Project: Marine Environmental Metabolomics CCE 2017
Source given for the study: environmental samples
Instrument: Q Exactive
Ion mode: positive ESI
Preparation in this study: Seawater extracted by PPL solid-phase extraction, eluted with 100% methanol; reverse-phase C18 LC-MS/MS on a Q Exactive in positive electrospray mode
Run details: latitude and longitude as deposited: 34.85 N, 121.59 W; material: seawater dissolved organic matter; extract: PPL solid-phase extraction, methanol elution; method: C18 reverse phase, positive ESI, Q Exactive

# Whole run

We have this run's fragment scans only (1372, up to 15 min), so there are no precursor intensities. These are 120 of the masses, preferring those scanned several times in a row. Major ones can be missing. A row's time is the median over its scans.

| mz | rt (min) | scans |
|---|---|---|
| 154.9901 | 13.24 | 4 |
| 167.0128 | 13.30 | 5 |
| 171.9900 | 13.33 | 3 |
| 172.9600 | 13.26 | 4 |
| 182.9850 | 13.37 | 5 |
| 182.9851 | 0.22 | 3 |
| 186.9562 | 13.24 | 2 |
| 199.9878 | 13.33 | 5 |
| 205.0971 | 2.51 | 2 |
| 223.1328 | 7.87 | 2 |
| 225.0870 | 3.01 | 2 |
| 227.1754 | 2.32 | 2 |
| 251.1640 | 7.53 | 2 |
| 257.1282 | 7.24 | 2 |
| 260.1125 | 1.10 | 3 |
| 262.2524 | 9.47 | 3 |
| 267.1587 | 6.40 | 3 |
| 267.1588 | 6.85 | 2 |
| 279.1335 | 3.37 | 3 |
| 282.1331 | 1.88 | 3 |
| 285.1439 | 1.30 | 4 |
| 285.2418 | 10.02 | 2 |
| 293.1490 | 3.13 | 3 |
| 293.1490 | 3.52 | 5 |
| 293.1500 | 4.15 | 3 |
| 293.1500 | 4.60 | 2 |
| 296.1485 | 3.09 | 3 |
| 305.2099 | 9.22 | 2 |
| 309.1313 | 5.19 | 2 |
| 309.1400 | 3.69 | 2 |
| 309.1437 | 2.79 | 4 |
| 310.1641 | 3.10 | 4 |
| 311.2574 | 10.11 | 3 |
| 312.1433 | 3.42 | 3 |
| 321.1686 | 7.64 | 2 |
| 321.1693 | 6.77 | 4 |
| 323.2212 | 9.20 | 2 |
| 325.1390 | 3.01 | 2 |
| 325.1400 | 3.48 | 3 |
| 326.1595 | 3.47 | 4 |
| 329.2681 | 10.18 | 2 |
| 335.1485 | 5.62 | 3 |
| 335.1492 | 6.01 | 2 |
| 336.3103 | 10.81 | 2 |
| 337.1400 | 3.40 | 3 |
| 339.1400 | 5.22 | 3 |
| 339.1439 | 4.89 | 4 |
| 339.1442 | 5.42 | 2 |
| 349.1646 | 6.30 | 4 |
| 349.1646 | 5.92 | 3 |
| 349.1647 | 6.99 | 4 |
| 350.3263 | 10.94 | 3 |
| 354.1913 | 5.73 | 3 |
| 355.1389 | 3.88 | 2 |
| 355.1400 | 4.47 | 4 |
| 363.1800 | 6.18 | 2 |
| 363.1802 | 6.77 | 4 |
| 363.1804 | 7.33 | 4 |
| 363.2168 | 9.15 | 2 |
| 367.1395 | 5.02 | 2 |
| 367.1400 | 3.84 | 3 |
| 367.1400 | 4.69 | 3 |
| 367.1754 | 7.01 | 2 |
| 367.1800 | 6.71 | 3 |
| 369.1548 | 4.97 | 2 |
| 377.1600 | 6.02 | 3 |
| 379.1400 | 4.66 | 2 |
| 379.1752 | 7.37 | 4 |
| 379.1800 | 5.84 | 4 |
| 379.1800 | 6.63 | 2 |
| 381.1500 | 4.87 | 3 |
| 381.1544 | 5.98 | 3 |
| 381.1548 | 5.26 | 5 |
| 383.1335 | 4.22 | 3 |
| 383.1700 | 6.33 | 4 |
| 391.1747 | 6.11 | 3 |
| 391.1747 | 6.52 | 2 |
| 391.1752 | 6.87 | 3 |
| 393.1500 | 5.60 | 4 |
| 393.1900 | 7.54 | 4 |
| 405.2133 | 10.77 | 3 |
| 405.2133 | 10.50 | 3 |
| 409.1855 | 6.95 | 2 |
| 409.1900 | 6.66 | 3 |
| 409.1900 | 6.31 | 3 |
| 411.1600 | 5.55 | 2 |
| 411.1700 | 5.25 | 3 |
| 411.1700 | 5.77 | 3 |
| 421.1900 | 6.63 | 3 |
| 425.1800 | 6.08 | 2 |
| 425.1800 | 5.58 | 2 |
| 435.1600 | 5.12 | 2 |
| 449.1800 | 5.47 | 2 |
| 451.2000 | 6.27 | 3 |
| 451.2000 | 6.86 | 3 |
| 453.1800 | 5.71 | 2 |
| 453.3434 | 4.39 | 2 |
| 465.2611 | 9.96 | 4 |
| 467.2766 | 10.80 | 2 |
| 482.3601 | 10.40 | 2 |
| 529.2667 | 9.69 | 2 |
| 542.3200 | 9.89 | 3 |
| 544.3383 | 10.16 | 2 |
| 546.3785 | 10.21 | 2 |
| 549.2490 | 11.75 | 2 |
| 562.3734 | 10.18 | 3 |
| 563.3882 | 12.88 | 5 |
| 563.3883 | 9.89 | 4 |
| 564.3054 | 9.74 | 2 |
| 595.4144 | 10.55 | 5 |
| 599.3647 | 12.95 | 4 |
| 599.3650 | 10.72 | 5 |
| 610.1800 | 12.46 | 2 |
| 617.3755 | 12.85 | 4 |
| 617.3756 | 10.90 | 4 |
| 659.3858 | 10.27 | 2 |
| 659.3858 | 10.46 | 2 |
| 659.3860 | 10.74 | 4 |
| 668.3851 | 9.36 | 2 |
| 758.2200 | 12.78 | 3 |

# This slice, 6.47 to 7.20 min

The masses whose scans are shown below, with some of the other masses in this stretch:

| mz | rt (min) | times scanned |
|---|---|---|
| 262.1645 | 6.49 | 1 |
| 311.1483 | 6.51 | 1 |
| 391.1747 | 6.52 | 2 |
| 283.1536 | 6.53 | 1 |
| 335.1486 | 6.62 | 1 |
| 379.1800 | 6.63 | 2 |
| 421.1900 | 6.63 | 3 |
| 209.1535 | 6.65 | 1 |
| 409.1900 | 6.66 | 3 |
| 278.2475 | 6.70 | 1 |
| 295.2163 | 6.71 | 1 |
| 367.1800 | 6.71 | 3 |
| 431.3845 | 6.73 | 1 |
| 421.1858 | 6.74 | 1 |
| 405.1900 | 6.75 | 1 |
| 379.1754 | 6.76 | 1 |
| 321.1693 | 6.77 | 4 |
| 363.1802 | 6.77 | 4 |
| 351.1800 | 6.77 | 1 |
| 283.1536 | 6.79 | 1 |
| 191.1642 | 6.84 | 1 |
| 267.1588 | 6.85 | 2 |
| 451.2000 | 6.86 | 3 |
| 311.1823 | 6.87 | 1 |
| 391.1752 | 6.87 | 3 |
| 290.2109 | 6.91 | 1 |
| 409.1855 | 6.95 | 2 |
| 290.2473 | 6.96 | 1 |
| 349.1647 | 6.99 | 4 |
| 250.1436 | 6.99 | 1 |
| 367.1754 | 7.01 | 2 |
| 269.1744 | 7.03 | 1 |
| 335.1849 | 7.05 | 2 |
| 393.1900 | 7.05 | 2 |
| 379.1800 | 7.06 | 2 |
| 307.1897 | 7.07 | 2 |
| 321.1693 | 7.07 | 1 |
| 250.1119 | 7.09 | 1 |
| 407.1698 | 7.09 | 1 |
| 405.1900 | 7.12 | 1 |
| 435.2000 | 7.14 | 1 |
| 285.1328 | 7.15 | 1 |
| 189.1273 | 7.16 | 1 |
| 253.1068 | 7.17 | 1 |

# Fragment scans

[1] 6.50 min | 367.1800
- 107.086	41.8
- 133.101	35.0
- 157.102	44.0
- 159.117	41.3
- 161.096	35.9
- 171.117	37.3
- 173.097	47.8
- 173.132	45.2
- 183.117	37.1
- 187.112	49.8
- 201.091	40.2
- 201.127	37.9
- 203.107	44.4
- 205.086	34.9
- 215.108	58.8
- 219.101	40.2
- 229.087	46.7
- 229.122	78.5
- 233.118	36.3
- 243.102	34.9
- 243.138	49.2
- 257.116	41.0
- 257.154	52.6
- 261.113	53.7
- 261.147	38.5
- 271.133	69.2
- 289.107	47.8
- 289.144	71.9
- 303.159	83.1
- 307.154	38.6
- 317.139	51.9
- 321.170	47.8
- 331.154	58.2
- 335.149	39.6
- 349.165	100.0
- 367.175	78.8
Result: Reads as calcium adduct ion (CaC18H31O5+).

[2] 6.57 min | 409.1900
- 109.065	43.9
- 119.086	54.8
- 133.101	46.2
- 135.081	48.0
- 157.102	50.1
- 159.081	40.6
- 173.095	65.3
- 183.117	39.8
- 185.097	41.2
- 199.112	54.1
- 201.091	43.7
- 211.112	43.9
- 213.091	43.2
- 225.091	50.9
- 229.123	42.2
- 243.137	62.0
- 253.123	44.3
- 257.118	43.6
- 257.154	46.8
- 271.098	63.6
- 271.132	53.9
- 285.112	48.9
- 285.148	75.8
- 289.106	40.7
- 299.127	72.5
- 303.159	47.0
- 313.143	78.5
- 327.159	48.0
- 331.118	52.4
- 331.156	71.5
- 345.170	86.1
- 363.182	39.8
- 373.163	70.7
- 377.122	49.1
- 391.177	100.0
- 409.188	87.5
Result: Reads as calcium adduct ion (CaC17H36NO5Cl+).

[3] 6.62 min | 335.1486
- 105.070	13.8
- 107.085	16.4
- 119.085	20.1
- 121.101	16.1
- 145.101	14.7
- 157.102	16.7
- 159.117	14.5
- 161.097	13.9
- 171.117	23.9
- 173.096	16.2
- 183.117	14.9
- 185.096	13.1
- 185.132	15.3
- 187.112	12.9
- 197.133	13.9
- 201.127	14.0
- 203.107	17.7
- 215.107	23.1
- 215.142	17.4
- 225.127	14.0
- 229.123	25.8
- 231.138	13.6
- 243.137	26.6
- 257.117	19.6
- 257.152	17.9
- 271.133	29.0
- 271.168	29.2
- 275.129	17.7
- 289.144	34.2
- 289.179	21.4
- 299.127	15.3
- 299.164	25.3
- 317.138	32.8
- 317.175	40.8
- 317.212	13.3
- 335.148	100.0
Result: C18H23O6+; most likely C18H22O6 as [M+H]+. No structure assigned.
Peak formulas, by exact mass: 105.070: C8H9+; 107.085: C8H11+; 119.085: C9H11+; 121.101: C9H13+; 159.117: C12H15+; 161.097: C11H13O+; 171.117: C13H15+; 173.096: C12H13O+; 183.117: C14H15+; 185.096: C13H13O+; 185.132: C14H17+; 187.112: C13H15O+; 197.133: C15H17+; 201.127: C14H17O+; 203.107: C13H15O2+; 215.107: C14H15O2+; 225.127: C16H17O+; 229.123: C15H17O2+; 231.138: C15H19O2+; 243.137: C16H19O2+; 257.117: C16H17O3+; 271.133: C17H19O3+; 275.129: C16H19O4+; 289.144: C17H21O4+; 299.127: C18H19O4+; 317.138: C18H21O5+; 335.148: C18H23O6+ (precursor)

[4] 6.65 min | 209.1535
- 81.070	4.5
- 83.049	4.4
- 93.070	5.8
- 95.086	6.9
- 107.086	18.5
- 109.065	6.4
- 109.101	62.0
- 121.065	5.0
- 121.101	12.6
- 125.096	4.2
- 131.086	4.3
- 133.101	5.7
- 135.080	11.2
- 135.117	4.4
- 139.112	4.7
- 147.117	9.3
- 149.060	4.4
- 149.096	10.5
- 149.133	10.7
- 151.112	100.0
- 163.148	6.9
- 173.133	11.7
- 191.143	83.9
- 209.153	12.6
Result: Composition C13H21O2+; not identified further.
Peak formulas, by exact mass: 81.070: C6H9+; 83.049: C5H7O+; 93.070: C7H9+; 95.086: C7H11+; 107.086: C8H11+; 109.065: C7H9O+; 109.101: C8H13+; 121.065: C8H9O+; 121.101: C9H13+; 125.096: C8H13O+; 131.086: C10H11+; 133.101: C10H13+; 135.080: C9H11O+; 135.117: C10H15+; 139.112: C9H15O+; 147.117: C11H15+; 149.096: C10H13O+; 149.133: C11H17+; 151.112: C10H15O+; 163.148: C12H19+; 173.133: C13H17+; 191.143: C13H19O+; 209.153: C13H21O2+ (precursor)

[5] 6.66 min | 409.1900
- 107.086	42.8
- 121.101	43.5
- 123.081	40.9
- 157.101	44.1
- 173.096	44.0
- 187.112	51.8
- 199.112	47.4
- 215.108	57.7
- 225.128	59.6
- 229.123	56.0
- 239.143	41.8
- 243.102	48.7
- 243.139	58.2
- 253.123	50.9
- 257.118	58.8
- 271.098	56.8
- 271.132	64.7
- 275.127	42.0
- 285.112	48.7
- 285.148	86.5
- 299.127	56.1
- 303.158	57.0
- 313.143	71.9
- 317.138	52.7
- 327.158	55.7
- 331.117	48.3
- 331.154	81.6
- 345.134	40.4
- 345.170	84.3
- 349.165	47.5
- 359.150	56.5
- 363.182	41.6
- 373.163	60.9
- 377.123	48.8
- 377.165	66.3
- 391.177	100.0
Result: Reads as calcium adduct ion (CaC17H36NO5Cl+).

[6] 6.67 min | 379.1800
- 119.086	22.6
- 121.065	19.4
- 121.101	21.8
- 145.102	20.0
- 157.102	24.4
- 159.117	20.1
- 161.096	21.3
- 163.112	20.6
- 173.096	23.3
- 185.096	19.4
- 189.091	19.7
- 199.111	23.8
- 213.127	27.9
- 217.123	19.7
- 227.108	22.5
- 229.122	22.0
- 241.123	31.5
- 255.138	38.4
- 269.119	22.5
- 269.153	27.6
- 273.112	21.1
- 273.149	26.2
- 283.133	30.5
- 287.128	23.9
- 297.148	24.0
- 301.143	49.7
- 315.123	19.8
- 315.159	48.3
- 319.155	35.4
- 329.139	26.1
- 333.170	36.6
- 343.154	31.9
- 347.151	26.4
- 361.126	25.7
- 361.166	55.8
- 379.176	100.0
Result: Reads as calcium adduct ion (CaC16H34NO4Cl+).

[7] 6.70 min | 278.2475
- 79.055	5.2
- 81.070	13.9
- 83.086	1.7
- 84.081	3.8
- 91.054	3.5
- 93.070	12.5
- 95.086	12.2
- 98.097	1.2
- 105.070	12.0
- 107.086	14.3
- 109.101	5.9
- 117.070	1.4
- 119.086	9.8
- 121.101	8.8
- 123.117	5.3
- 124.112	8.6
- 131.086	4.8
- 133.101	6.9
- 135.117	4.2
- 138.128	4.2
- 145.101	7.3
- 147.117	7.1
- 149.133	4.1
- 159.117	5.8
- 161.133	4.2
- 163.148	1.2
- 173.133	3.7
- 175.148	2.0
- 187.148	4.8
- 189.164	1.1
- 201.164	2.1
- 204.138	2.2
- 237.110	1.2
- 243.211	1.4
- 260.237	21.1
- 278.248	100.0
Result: Composition C18H32NO+; not identified further.
Peak formulas, by exact mass: 79.055: C6H7+; 81.070: C6H9+; 83.086: C6H11+; 84.081: C5H10N+; 91.054: C7H7+; 93.070: C7H9+; 95.086: C7H11+; 98.097: C6H12N+; 105.070: C8H9+; 107.086: C8H11+; 109.101: C8H13+; 117.070: C9H9+; 119.086: C9H11+; 121.101: C9H13+; 123.117: C9H15+; 124.112: C8H14N+; 131.086: C10H11+; 133.101: C10H13+; 135.117: C10H15+; 138.128: C9H16N+; 147.117: C11H15+; 149.133: C11H17+; 161.133: C12H17+; 163.148: C12H19+; 175.148: C13H19+; 189.164: C14H21+; 201.164: C15H21+; 243.211: C18H27+; 260.237: C18H30N+; 278.248: C18H32NO+ (precursor)

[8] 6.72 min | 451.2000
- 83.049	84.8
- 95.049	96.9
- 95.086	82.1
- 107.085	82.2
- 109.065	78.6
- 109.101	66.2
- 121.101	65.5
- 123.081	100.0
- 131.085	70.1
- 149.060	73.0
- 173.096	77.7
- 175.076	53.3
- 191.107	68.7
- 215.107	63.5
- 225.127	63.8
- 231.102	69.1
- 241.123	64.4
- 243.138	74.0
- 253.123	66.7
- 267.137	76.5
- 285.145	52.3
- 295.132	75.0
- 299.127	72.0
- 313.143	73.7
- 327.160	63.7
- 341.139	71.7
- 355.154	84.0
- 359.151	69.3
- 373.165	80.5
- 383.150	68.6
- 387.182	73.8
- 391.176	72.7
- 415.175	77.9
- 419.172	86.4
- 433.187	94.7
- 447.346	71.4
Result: Ion formula probably C20H37O7P2+.
Peak formulas, by exact mass: 83.049: C5H7O+; 95.049: C6H7O+; 95.086: C7H11+; 107.085: C8H11+; 109.065: C7H9O+; 109.101: C8H13+; 121.101: C9H13+; 123.081: C8H11O+; 131.085: C10H11+; 149.060: C9H9O2+; 173.096: C12H13O+; 175.076: C11H11O2+; 191.107: C12H15O2+; 215.107: C14H15O2+; 225.127: C16H17O+; 231.102: C14H15O3+; 241.123: C16H17O2+; 243.138: C16H19O2+; 253.123: C17H17O2+; 267.137: C18H19O2+; 295.132: C19H19O3+; 313.143: C19H21O4+; 327.160: C20H23O4+

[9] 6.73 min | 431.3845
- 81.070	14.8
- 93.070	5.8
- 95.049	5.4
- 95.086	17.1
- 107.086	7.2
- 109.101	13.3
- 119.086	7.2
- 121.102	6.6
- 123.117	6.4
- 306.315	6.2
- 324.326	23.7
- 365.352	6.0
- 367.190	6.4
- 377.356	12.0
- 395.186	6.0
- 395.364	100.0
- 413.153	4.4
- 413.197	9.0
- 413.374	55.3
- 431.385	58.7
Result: C24H51N2O4+; most likely C24H50N2O4 as [M+H]+. No structure assigned.
Peak formulas, by exact mass: 81.070: C6H9+; 93.070: C7H9+; 95.049: C6H7O+; 95.086: C7H11+; 107.086: C8H11+; 109.101: C8H13+; 119.086: C9H11+; 121.102: C9H13+; 123.117: C9H15+; 306.315: C21H40N+; 324.326: C21H42NO+; 365.352: C23H45N2O+; 395.364: C24H47N2O2+; 413.374: C24H49N2O3+; 431.385: C24H51N2O4+ (precursor)

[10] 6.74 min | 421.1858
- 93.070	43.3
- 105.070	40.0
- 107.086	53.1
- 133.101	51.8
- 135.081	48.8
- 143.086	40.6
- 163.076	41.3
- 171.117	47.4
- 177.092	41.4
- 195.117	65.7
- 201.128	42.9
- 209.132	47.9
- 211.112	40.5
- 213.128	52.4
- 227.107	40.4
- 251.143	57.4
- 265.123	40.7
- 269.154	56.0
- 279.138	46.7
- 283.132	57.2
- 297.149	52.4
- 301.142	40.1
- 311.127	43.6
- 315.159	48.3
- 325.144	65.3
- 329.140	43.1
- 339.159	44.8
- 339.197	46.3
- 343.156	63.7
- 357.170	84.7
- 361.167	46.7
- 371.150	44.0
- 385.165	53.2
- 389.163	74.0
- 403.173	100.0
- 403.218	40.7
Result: Ion formula probably C22H29O8+.
Peak formulas, by exact mass: 93.070: C7H9+; 105.070: C8H9+; 107.086: C8H11+; 133.101: C10H13+; 135.081: C9H11O+; 143.086: C11H11+; 163.076: C10H11O2+; 171.117: C13H15+; 177.092: C11H13O2+; 195.117: C15H15+; 201.128: C14H17O+; 209.132: C16H17+; 211.112: C15H15O+; 213.128: C15H17O+; 227.107: C15H15O2+; 251.143: C18H19O+; 269.154: C18H21O2+; 279.138: C19H19O2+; 283.132: C18H19O3+; 297.149: C19H21O3+; 301.142: C18H21O4+; 311.127: C19H19O4+; 315.159: C19H23O4+; 325.144: C20H21O4+; 329.140: C19H21O5+; 339.159: C21H23O4+; 357.170: C21H25O5+; 371.150: C21H23O6+; 385.165: C22H25O6+

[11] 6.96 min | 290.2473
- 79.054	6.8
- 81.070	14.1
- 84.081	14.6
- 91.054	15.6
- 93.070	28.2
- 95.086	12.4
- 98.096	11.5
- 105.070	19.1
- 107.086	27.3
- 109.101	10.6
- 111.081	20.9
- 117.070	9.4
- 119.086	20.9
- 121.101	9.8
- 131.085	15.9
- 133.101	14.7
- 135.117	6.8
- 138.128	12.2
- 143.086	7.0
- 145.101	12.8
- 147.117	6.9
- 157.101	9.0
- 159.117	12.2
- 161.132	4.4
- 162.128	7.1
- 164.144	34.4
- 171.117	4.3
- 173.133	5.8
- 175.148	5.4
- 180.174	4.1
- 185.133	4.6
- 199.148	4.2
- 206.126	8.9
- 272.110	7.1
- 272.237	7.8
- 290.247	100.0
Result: Composition C19H32NO+; not identified further.
Peak formulas, by exact mass: 79.054: C6H7+; 81.070: C6H9+; 84.081: C5H10N+; 91.054: C7H7+; 93.070: C7H9+; 95.086: C7H11+; 98.096: C6H12N+; 105.070: C8H9+; 107.086: C8H11+; 109.101: C8H13+; 111.081: C7H11O+; 117.070: C9H9+; 119.086: C9H11+; 121.101: C9H13+; 131.085: C10H11+; 133.101: C10H13+; 135.117: C10H15+; 138.128: C9H16N+; 143.086: C11H11+; 147.117: C11H15+; 159.117: C12H15+; 161.132: C12H17+; 162.128: C11H16N+; 164.144: C11H18N+; 173.133: C13H17+; 175.148: C13H19+; 180.174: C12H22N+; 272.237: C19H30N+; 290.247: C19H32NO+ (precursor)

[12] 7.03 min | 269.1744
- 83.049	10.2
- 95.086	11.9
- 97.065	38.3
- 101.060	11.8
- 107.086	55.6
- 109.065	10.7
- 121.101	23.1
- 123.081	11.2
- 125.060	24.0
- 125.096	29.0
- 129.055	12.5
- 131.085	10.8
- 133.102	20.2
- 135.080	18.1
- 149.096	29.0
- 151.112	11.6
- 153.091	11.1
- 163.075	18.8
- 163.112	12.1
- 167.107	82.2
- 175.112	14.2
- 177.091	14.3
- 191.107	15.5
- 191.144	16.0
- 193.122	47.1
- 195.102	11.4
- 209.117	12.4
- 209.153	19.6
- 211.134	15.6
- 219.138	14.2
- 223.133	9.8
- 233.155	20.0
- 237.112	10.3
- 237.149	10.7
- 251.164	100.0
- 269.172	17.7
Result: Composition C15H25O4+; not identified further.
Peak formulas, by exact mass: 83.049: C5H7O+; 95.086: C7H11+; 97.065: C6H9O+; 101.060: C5H9O2+; 107.086: C8H11+; 109.065: C7H9O+; 121.101: C9H13+; 123.081: C8H11O+; 125.060: C7H9O2+; 125.096: C8H13O+; 129.055: C6H9O3+; 131.085: C10H11+; 133.102: C10H13+; 135.080: C9H11O+; 149.096: C10H13O+; 151.112: C10H15O+; 153.091: C9H13O2+; 163.112: C11H15O+; 167.107: C10H15O2+; 175.112: C12H15O+; 191.107: C12H15O2+; 191.144: C13H19O+; 193.122: C12H17O2+; 195.102: C11H15O3+; 209.117: C12H17O3+; 211.134: C12H19O3+; 219.138: C14H19O2+; 223.133: C13H19O3+; 233.155: C15H21O2+; 237.149: C14H21O3+; 251.164: C15H23O3+; 269.172: C15H25O4+ (precursor)

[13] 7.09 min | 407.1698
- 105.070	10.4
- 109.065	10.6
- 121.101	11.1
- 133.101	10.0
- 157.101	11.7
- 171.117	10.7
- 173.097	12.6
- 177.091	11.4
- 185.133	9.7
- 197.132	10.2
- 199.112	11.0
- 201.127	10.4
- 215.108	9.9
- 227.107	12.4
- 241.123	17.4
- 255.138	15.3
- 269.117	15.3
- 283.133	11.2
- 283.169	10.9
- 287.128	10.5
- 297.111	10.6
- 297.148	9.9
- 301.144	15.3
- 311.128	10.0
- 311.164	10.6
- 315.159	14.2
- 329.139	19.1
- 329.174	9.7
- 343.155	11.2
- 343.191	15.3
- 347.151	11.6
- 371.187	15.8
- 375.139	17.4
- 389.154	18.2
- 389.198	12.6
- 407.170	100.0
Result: C21H27O8+; most likely C21H26O8 as [M+H]+. No structure assigned.
Possible structures for C21H26O8 [M+H]+ (probability): Ailantinol A, COC(=O)C(C)C1CC(=O)OC2CC3C(C)=CC(=O)C(O)C3(C)C3C(=O)OCC213: 0.31; COC(=O)C12OC1CCC1C3(C)CC(C4=CC(=O)OC4O)OC(=O)C3CCC12C: 0.04; none of these: 0.65
Peak formulas, by exact mass: 105.070: C8H9+; 109.065: C7H9O+; 121.101: C9H13+; 133.101: C10H13+; 171.117: C13H15+; 173.097: C12H13O+; 177.091: C11H13O2+; 185.133: C14H17+; 197.132: C15H17+; 199.112: C14H15O+; 201.127: C14H17O+; 215.108: C14H15O2+; 227.107: C15H15O2+; 241.123: C16H17O2+; 255.138: C17H19O2+; 269.117: C17H17O3+; 283.133: C18H19O3+; 283.169: C19H23O2+; 287.128: C17H19O4+; 297.148: C19H21O3+; 301.144: C18H21O4+; 311.128: C19H19O4+; 311.164: C20H23O3+; 315.159: C19H23O4+; 329.139: C19H21O5+; 329.174: C20H25O4+; 343.155: C20H23O5+; 407.170: C21H27O8+ (precursor)

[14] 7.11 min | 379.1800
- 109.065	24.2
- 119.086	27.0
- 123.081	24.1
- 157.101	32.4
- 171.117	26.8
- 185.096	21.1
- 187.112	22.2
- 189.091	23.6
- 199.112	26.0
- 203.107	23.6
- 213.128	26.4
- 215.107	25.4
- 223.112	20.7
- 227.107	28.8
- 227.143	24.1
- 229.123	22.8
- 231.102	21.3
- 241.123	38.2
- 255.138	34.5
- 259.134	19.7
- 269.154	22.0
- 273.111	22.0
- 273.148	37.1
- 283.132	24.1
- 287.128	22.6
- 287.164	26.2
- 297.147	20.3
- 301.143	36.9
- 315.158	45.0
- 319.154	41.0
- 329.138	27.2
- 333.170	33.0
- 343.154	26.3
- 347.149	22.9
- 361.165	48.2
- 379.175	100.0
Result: Reads as calcium adduct ion (CaC16H34NO4Cl+).

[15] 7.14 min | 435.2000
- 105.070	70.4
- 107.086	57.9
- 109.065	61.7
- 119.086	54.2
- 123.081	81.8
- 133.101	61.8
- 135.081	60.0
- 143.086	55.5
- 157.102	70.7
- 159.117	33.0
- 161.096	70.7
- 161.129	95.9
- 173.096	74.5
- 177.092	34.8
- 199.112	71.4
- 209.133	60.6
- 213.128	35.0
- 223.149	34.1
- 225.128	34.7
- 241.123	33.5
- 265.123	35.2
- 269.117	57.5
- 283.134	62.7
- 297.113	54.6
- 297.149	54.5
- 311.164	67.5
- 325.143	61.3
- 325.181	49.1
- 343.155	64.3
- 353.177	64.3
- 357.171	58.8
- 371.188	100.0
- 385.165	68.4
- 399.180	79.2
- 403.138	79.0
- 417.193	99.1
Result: C23H31O8+; most likely C23H30O8 as [M+H]+. No structure assigned. Class: Prenol lipids. This scan alone may not settle the call.
Peak formulas, by exact mass: 105.070: C8H9+; 107.086: C8H11+; 109.065: C7H9O+; 119.086: C9H11+; 123.081: C8H11O+; 133.101: C10H13+; 135.081: C9H11O+; 143.086: C11H11+; 159.117: C12H15+; 161.096: C11H13O+; 173.096: C12H13O+; 177.092: C11H13O2+; 199.112: C14H15O+; 209.133: C16H17+; 213.128: C15H17O+; 223.149: C17H19+; 225.128: C16H17O+; 241.123: C16H17O2+; 269.117: C17H17O3+; 283.134: C18H19O3+; 297.149: C19H21O3+; 311.164: C20H23O3+; 325.143: C20H21O4+; 325.181: C21H25O3+; 343.155: C20H23O5+; 357.171: C21H25O5+; 385.165: C22H25O6+; 399.180: C23H27O6+

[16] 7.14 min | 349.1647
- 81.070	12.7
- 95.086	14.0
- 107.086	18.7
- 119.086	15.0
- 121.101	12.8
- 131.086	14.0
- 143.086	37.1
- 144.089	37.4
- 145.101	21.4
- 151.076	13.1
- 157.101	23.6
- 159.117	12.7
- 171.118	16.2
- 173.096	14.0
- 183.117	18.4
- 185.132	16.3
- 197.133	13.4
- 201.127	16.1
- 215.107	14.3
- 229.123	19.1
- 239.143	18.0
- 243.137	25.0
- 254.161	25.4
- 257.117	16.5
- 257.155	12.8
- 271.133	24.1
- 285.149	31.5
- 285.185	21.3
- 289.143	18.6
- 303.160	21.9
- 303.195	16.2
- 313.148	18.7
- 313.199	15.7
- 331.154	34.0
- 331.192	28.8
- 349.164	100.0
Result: Composition C19H25O6+; not identified further.
Peak formulas, by exact mass: 81.070: C6H9+; 95.086: C7H11+; 107.086: C8H11+; 119.086: C9H11+; 121.101: C9H13+; 131.086: C10H11+; 143.086: C11H11+; 151.076: C9H11O2+; 159.117: C12H15+; 171.118: C13H15+; 173.096: C12H13O+; 183.117: C14H15+; 185.132: C14H17+; 197.133: C15H17+; 201.127: C14H17O+; 215.107: C14H15O2+; 229.123: C15H17O2+; 239.143: C17H19O+; 243.137: C16H19O2+; 257.117: C16H17O3+; 271.133: C17H19O3+; 285.149: C18H21O3+; 289.143: C17H21O4+; 303.160: C18H23O4+; 331.154: C19H23O5+; 349.164: C19H25O6+ (precursor)

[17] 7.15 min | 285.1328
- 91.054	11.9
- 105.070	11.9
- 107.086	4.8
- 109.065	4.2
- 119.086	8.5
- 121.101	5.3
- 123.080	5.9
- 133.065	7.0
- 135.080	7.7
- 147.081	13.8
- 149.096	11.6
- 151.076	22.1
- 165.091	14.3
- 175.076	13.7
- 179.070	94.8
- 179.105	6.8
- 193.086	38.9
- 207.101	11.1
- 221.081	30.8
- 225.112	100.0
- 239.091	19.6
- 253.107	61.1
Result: C14H21O6+; most likely C14H20O6 as [M+H]+. No structure assigned.
Peak formulas, by exact mass: 91.054: C7H7+; 105.070: C8H9+; 107.086: C8H11+; 109.065: C7H9O+; 119.086: C9H11+; 121.101: C9H13+; 123.080: C8H11O+; 133.065: C9H9O+; 135.080: C9H11O+; 147.081: C10H11O+; 149.096: C10H13O+; 151.076: C9H11O2+; 165.091: C10H13O2+; 175.076: C11H11O2+; 179.070: C10H11O3+; 193.086: C11H13O3+; 207.101: C12H15O3+; 221.081: C12H13O4+; 225.112: C12H17O4+; 239.091: C12H15O5+; 253.107: C13H17O5+

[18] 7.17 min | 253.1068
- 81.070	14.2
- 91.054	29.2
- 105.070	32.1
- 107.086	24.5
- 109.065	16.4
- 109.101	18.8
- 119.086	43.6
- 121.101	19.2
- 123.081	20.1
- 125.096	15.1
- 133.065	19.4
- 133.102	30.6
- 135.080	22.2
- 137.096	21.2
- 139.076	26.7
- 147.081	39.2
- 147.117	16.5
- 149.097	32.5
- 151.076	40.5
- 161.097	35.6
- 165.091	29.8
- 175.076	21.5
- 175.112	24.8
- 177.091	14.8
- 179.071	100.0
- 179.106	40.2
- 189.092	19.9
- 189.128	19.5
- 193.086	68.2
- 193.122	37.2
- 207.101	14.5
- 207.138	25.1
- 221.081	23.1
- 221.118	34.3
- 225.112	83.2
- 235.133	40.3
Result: Composition C13H17O5+; not identified further.
Peak formulas, by exact mass: 81.070: C6H9+; 91.054: C7H7+; 105.070: C8H9+; 107.086: C8H11+; 109.065: C7H9O+; 109.101: C8H13+; 119.086: C9H11+; 121.101: C9H13+; 123.081: C8H11O+; 125.096: C8H13O+; 133.065: C9H9O+; 133.102: C10H13+; 135.080: C9H11O+; 137.096: C9H13O+; 139.076: C8H11O2+; 147.081: C10H11O+; 147.117: C11H15+; 149.097: C10H13O+; 151.076: C9H11O2+; 161.097: C11H13O+; 165.091: C10H13O2+; 175.076: C11H11O2+; 175.112: C12H15O+; 177.091: C11H13O2+; 179.071: C10H11O3+; 179.106: C11H15O2+; 189.092: C12H13O2+; 193.086: C11H13O3+; 207.101: C12H15O3+; 221.081: C12H13O4+; 225.112: C12H17O4+

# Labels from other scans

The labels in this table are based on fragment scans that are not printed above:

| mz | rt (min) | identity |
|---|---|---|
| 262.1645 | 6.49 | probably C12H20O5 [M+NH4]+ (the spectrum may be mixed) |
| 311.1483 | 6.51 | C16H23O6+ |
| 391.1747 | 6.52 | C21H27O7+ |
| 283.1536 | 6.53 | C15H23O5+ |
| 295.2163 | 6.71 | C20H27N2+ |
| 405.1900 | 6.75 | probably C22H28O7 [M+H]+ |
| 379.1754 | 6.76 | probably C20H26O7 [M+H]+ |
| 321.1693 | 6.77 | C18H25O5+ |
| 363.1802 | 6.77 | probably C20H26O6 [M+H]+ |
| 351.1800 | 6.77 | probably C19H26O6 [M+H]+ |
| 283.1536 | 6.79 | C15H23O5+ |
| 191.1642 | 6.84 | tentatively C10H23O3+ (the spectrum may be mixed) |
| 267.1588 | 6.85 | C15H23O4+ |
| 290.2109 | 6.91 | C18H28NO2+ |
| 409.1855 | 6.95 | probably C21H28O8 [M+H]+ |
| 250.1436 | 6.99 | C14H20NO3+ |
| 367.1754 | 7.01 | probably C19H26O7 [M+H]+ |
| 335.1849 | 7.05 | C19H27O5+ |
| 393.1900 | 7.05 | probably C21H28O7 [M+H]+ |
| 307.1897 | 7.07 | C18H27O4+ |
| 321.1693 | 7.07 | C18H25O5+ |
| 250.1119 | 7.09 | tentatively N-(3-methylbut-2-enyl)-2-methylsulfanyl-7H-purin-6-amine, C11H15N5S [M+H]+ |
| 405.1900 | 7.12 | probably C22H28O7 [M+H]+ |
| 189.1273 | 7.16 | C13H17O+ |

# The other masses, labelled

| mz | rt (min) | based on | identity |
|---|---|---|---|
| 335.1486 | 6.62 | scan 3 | probably C18H22O6 [M+H]+ |
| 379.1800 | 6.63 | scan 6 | probably a calcium adduct ion |
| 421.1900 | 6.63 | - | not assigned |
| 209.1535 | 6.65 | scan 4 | C13H21O2+ |
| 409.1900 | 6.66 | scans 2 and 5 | probably a calcium adduct ion |
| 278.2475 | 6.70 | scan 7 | C18H32NO+ |
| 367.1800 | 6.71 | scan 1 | probably a calcium adduct ion |
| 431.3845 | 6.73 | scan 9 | probably C24H50N2O4 [M+H]+ |
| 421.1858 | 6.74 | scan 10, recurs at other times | tentatively C22H29O8+ (perhaps background, or a peak's tail) |
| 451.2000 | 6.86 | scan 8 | tentatively C20H37O7P2+ |
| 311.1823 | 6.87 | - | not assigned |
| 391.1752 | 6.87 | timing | probably [M+H-H2O]+ of the molecule that gives 409.1855 (C21H28O8) |
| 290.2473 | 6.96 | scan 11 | C19H32NO+ |
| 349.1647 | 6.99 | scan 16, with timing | probably [M+H-H2O]+ of the molecule that gives 367.1754 (C19H26O7) |
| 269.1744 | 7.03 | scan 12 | C15H25O4+ |
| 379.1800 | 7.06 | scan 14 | probably a calcium adduct ion |
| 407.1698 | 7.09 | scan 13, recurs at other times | probably C21H26O8 [M+H]+ (perhaps background, or a peak's tail) |
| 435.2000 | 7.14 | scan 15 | probably C23H30O8 [M+H]+ |
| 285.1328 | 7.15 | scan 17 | probably C14H20O6 [M+H]+ |
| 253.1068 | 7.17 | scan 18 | C13H17O5+ |

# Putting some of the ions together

- At 6.95 min, 2 masses probably come from one molecule, C21H28O8: 409.1855 [M+H]+ and 391.1752 [M+H-H2O]+.
- At 7.01 min, 2 masses probably come from one molecule, C19H26O7: 367.1754 [M+H]+ and 349.1647 [M+H-H2O]+.